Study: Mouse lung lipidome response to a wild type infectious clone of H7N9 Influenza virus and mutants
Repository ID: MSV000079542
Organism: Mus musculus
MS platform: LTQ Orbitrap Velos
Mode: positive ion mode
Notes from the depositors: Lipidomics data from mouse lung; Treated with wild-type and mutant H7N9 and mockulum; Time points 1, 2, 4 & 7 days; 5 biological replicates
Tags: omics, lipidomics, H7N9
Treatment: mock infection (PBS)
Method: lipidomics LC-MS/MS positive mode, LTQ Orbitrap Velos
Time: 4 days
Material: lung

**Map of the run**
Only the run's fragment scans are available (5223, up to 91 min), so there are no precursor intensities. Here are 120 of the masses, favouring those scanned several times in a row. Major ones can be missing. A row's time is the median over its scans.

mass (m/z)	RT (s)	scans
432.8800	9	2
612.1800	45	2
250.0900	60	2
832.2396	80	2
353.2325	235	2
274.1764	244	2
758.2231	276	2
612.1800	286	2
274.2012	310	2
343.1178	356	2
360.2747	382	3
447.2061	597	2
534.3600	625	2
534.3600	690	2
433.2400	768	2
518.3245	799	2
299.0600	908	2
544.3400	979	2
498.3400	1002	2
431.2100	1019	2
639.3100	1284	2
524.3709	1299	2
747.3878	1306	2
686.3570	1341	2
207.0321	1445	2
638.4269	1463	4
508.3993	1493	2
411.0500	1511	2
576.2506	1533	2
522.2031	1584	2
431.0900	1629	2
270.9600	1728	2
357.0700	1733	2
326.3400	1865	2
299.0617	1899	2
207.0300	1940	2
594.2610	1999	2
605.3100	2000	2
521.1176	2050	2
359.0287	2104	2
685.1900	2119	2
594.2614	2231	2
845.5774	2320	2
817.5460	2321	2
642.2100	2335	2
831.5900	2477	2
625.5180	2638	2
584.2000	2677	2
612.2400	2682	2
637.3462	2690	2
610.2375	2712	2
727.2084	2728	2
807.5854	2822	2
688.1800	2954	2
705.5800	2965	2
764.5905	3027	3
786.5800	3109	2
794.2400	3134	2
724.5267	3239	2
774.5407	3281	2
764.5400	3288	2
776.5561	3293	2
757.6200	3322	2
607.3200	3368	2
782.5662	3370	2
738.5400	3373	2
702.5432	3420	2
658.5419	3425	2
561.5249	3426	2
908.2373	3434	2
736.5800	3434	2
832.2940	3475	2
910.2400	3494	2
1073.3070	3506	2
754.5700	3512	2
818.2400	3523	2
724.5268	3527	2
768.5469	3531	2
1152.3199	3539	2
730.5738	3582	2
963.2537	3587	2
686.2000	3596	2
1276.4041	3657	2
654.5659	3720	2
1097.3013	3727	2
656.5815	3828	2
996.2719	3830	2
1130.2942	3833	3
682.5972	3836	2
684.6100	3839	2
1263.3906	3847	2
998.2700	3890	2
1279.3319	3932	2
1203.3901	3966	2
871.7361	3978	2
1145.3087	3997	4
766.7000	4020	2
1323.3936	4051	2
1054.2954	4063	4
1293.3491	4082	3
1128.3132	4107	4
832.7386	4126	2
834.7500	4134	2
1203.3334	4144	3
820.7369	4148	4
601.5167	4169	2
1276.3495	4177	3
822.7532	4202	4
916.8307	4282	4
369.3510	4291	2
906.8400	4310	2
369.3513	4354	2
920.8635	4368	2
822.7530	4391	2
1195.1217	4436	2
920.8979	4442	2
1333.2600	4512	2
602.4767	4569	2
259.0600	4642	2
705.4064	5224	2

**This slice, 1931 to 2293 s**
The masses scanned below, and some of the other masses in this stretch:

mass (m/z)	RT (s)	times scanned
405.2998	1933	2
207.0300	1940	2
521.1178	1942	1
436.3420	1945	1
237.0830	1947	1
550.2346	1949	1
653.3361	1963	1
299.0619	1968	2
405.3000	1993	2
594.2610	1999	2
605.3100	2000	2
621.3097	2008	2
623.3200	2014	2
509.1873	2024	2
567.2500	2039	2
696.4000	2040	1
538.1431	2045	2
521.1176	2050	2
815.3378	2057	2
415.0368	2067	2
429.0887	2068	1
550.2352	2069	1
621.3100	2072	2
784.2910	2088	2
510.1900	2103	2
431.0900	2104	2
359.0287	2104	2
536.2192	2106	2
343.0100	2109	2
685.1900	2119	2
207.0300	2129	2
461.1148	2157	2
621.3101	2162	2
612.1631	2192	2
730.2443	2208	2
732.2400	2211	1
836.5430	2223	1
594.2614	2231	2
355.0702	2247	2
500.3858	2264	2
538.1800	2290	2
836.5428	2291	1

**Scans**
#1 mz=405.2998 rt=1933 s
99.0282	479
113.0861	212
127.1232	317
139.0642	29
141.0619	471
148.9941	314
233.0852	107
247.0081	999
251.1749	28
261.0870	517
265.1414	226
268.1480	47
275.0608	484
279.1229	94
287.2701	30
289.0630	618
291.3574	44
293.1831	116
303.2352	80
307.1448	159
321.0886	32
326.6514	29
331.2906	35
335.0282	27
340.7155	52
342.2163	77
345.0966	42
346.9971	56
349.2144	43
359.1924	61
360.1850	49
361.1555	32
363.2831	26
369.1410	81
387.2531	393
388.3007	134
Ion formula probably C25H41O4+. This scan alone may not settle the call. Some main peaks are unassigned, so the spectrum may be mixed.

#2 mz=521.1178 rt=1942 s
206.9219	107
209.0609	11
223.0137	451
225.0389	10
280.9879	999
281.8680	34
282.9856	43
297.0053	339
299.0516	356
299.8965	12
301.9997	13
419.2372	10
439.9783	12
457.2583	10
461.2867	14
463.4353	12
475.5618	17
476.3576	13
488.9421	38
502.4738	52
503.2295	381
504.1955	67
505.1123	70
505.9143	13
Reads as siloxane background ion. This scan alone may not settle the call.

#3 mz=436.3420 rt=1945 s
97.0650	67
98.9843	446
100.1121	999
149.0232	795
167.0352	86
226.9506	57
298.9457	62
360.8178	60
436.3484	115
Fragments with one fitting formula: 100.1121 C6H14N+, 97.0650 C6H9O+.

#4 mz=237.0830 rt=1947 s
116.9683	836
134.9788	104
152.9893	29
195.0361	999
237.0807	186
Reads as inorganic or metal-containing ion.

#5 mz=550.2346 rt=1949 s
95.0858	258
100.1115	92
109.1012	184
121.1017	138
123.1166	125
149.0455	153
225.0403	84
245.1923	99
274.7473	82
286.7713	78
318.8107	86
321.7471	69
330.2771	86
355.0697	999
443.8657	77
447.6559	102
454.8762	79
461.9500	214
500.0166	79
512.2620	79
Reads as siloxane background ion. This scan alone may not settle the call.

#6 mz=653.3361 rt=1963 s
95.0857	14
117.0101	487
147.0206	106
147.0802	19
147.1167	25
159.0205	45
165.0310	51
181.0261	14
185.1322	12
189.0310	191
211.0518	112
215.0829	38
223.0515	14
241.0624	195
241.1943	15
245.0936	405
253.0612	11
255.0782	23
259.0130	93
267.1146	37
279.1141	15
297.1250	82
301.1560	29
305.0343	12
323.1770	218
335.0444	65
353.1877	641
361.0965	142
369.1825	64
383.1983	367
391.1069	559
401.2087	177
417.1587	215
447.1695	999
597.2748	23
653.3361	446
Ion formula probably C34H55O8P2+.
Annotated peaks:
- 147.0206: C5H8O3P+
- 159.0205: C6H8O3P+
- 165.0310: C5H10O4P+
- 189.0310: C7H10O4P+
- 211.0518: C10H12O3P+
- 241.0624: C11H14O4P+
- 245.0936: C11H18O4P+
- 259.0130: C6H13O7P2+
- 297.1250: C15H22O4P+
- 323.1770: C18H28O3P+
- 335.0444: C12H17O7P2+
- 353.1877: C19H30O4P+
- 361.0965: C15H23O6P2+
- 369.1825: C19H30O5P+
- 383.1983: C20H32O5P+
- 391.1069: C16H25O7P2+
- 417.1587: C19H31O6P2+
- 447.1695: C20H33O7P2+
- 653.3361: C34H55O8P2+ precursor

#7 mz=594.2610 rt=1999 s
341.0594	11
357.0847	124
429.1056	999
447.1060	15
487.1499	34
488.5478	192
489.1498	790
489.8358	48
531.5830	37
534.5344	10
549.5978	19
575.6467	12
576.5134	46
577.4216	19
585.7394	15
Reads as siloxane background ion. This scan alone may not settle the call.

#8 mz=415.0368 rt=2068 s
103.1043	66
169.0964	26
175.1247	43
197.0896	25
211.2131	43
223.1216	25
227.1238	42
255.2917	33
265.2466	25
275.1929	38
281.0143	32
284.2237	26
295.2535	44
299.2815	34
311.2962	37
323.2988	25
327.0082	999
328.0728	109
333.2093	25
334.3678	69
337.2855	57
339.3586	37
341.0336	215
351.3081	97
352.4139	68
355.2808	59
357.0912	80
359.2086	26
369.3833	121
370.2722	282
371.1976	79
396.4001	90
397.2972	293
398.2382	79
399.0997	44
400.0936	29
Reads as inorganic or metal-containing ion. This scan alone may not settle the call.

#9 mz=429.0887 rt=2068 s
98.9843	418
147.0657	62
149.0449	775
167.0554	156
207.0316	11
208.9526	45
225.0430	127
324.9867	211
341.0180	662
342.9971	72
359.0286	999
Reads as siloxane background ion.

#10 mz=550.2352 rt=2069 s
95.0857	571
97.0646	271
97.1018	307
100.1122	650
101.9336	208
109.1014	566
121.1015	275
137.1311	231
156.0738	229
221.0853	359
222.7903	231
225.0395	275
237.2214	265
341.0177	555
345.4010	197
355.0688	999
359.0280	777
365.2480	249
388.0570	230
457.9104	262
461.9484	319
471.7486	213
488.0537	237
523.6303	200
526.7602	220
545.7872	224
Reads as siloxane background ion. This scan alone may not settle the call.

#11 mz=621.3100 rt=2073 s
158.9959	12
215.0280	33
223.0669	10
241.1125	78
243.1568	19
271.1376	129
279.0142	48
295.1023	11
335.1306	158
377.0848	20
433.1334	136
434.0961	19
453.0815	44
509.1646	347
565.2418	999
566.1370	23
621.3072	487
The ion is C33H51O7P2+. This scan alone may not settle the call. Some main peaks are unassigned, so the spectrum may be mixed.

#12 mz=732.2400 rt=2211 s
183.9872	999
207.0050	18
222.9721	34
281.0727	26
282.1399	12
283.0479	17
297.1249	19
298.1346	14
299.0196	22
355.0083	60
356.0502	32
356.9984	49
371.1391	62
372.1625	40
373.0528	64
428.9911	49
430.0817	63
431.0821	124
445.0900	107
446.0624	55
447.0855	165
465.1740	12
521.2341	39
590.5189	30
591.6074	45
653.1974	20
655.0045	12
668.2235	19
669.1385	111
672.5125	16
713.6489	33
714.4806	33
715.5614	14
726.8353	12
Not annotated.

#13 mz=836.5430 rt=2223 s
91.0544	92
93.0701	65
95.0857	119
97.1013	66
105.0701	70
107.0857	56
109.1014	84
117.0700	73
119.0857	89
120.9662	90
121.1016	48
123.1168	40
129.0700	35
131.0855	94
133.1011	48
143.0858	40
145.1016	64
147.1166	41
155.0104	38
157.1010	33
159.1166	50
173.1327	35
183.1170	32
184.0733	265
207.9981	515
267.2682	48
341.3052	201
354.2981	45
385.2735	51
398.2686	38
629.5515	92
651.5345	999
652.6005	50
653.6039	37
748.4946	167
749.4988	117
Tentatively the lipid PS 40:6 (C46H78NO10P, [M+H]+).
Annotated peaks:
- 91.0544: C7H7+
- 93.0701: C7H9+
- 95.0857: C7H11+
- 97.1013: C7H13+
- 105.0701: C8H9+
- 107.0857: C8H11+
- 109.1014: C8H13+
- 117.0700: C9H9+
- 119.0857: C9H11+
- 121.1016: C9H13+
- 123.1168: C9H15+
- 131.0855: C10H11+
- 133.1011: C10H13+
- 143.0858: C11H11+
- 145.1016: C11H13+
- 147.1166: C11H15+
- 159.1166: C12H15+
- 184.0733: C5H15NO4P+
- 267.2682: C18H35O+
- 341.3052: C21H41O3+
- 629.5515: C41H73O4+
- 652.6005: C44H78NO2+
- 748.4946: C42H71NO8P+ (C4H8O2 lost)

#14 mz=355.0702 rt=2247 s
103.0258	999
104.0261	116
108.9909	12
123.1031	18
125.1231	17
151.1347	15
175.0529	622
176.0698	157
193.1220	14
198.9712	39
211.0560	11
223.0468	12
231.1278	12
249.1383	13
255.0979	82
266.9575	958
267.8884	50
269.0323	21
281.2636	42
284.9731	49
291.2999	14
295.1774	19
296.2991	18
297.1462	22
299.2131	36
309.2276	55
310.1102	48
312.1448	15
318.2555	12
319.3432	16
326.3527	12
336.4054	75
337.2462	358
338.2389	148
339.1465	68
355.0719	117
Reads as siloxane background ion. This scan alone may not settle the call.

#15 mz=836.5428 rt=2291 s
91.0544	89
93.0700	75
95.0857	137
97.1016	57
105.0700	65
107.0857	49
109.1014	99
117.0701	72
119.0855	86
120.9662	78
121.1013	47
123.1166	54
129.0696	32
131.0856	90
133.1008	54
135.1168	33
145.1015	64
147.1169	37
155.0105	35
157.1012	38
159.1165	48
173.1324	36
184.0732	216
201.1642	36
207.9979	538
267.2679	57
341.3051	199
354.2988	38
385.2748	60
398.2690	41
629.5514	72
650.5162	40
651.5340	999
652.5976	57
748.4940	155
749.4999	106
Tentatively the lipid PS 40:6 (C46H78NO10P, [M+H]+).
Annotated peaks:
- 91.0544: C7H7+
- 93.0700: C7H9+
- 95.0857: C7H11+
- 97.1016: C7H13+
- 105.0700: C8H9+
- 107.0857: C8H11+
- 109.1014: C8H13+
- 117.0701: C9H9+
- 119.0855: C9H11+
- 121.1013: C9H13+
- 123.1166: C9H15+
- 131.0856: C10H11+
- 133.1008: C10H13+
- 145.1015: C11H13+
- 159.1165: C12H15+
- 184.0732: C5H15NO4P+
- 267.2679: C18H35O+
- 341.3051: C21H41O3+
- 385.2748: C25H37O3+
- 398.2690: C25H36NO3+
- 629.5514: C41H73O4+
- 650.5162: C42H68NO4+
- 748.4940: C42H71NO8P+ (C4H8O2 lost)

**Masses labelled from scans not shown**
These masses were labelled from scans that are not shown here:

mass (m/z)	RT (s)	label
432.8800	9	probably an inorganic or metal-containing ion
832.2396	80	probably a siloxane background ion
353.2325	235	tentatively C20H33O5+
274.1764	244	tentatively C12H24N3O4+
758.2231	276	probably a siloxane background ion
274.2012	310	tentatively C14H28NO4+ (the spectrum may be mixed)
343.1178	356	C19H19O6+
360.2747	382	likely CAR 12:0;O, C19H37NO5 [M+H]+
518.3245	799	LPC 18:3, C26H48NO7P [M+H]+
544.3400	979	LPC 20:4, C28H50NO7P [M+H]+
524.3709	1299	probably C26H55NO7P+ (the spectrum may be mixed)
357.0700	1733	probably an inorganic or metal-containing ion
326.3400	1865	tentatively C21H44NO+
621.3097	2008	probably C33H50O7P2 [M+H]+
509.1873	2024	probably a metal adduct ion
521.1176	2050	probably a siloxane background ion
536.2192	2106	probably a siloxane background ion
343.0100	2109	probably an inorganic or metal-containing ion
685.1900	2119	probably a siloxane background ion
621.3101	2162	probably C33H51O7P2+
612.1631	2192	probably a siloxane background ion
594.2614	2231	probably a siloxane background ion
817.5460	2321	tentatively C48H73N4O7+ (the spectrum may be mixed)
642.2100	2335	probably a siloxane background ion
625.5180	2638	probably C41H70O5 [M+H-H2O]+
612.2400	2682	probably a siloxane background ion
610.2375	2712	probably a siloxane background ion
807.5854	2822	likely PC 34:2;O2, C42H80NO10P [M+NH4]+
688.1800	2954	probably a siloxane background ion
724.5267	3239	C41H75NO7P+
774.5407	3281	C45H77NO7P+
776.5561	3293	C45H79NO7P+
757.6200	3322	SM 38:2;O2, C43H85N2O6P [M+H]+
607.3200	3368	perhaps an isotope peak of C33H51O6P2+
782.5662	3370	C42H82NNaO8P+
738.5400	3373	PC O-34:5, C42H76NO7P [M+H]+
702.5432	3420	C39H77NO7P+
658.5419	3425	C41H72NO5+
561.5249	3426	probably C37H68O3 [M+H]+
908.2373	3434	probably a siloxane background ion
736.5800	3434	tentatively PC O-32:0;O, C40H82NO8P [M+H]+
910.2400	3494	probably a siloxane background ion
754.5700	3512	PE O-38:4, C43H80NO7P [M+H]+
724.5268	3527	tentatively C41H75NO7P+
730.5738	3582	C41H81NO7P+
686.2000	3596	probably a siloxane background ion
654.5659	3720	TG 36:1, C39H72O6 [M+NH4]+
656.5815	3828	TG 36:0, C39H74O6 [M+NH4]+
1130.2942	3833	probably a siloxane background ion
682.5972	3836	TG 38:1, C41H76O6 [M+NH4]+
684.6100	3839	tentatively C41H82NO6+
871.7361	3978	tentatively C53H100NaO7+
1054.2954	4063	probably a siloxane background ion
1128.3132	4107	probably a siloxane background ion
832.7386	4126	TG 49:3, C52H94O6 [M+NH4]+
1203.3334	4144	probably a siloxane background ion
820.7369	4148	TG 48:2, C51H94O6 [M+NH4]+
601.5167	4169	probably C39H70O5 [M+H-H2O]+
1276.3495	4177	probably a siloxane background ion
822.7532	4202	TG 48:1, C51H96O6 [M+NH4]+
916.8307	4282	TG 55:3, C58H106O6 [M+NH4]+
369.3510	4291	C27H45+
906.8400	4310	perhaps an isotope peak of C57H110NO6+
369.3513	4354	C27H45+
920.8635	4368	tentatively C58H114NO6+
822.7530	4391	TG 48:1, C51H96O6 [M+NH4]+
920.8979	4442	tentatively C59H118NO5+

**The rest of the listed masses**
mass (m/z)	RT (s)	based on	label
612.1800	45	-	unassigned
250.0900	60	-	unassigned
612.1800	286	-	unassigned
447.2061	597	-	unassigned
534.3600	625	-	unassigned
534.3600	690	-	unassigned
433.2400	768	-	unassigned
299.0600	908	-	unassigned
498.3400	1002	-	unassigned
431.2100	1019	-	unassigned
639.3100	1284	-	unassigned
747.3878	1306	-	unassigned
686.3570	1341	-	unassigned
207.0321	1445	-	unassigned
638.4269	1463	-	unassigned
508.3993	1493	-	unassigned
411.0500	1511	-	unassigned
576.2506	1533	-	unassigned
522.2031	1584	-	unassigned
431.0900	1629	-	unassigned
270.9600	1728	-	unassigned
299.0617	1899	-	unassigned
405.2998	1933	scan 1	tentatively C25H41O4+ (the spectrum may be mixed)
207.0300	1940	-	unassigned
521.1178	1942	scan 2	probably a siloxane background ion
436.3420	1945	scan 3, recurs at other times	unassigned (perhaps background, or a peak's tail)
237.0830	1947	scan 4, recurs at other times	probably an inorganic or metal-containing ion (perhaps background, or a peak's tail)
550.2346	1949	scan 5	probably a siloxane background ion
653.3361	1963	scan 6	tentatively C34H55O8P2+
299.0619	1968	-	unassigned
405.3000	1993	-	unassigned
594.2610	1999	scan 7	probably a siloxane background ion
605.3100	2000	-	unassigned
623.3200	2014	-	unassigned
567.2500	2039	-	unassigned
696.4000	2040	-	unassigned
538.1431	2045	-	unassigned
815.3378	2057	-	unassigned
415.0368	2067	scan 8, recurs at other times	probably an inorganic or metal-containing ion (perhaps background, or a peak's tail)
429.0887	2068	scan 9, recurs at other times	probably a siloxane background ion (perhaps background, or a peak's tail)
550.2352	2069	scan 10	probably a siloxane background ion
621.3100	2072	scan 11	probably C33H51O7P2+ (the spectrum may be mixed)
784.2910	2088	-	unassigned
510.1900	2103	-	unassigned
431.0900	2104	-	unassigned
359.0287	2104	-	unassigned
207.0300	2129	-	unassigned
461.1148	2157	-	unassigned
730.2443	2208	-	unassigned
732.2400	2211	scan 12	unassigned
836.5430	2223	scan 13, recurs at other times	tentatively PS 40:6, C46H78NO10P [M+H]+ (perhaps background, or a peak's tail)
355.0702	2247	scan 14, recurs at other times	probably a siloxane background ion (perhaps background, or a peak's tail)
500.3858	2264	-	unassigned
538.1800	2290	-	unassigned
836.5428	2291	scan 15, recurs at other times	tentatively PS 40:6, C46H78NO10P [M+H]+ (perhaps background, or a peak's tail)
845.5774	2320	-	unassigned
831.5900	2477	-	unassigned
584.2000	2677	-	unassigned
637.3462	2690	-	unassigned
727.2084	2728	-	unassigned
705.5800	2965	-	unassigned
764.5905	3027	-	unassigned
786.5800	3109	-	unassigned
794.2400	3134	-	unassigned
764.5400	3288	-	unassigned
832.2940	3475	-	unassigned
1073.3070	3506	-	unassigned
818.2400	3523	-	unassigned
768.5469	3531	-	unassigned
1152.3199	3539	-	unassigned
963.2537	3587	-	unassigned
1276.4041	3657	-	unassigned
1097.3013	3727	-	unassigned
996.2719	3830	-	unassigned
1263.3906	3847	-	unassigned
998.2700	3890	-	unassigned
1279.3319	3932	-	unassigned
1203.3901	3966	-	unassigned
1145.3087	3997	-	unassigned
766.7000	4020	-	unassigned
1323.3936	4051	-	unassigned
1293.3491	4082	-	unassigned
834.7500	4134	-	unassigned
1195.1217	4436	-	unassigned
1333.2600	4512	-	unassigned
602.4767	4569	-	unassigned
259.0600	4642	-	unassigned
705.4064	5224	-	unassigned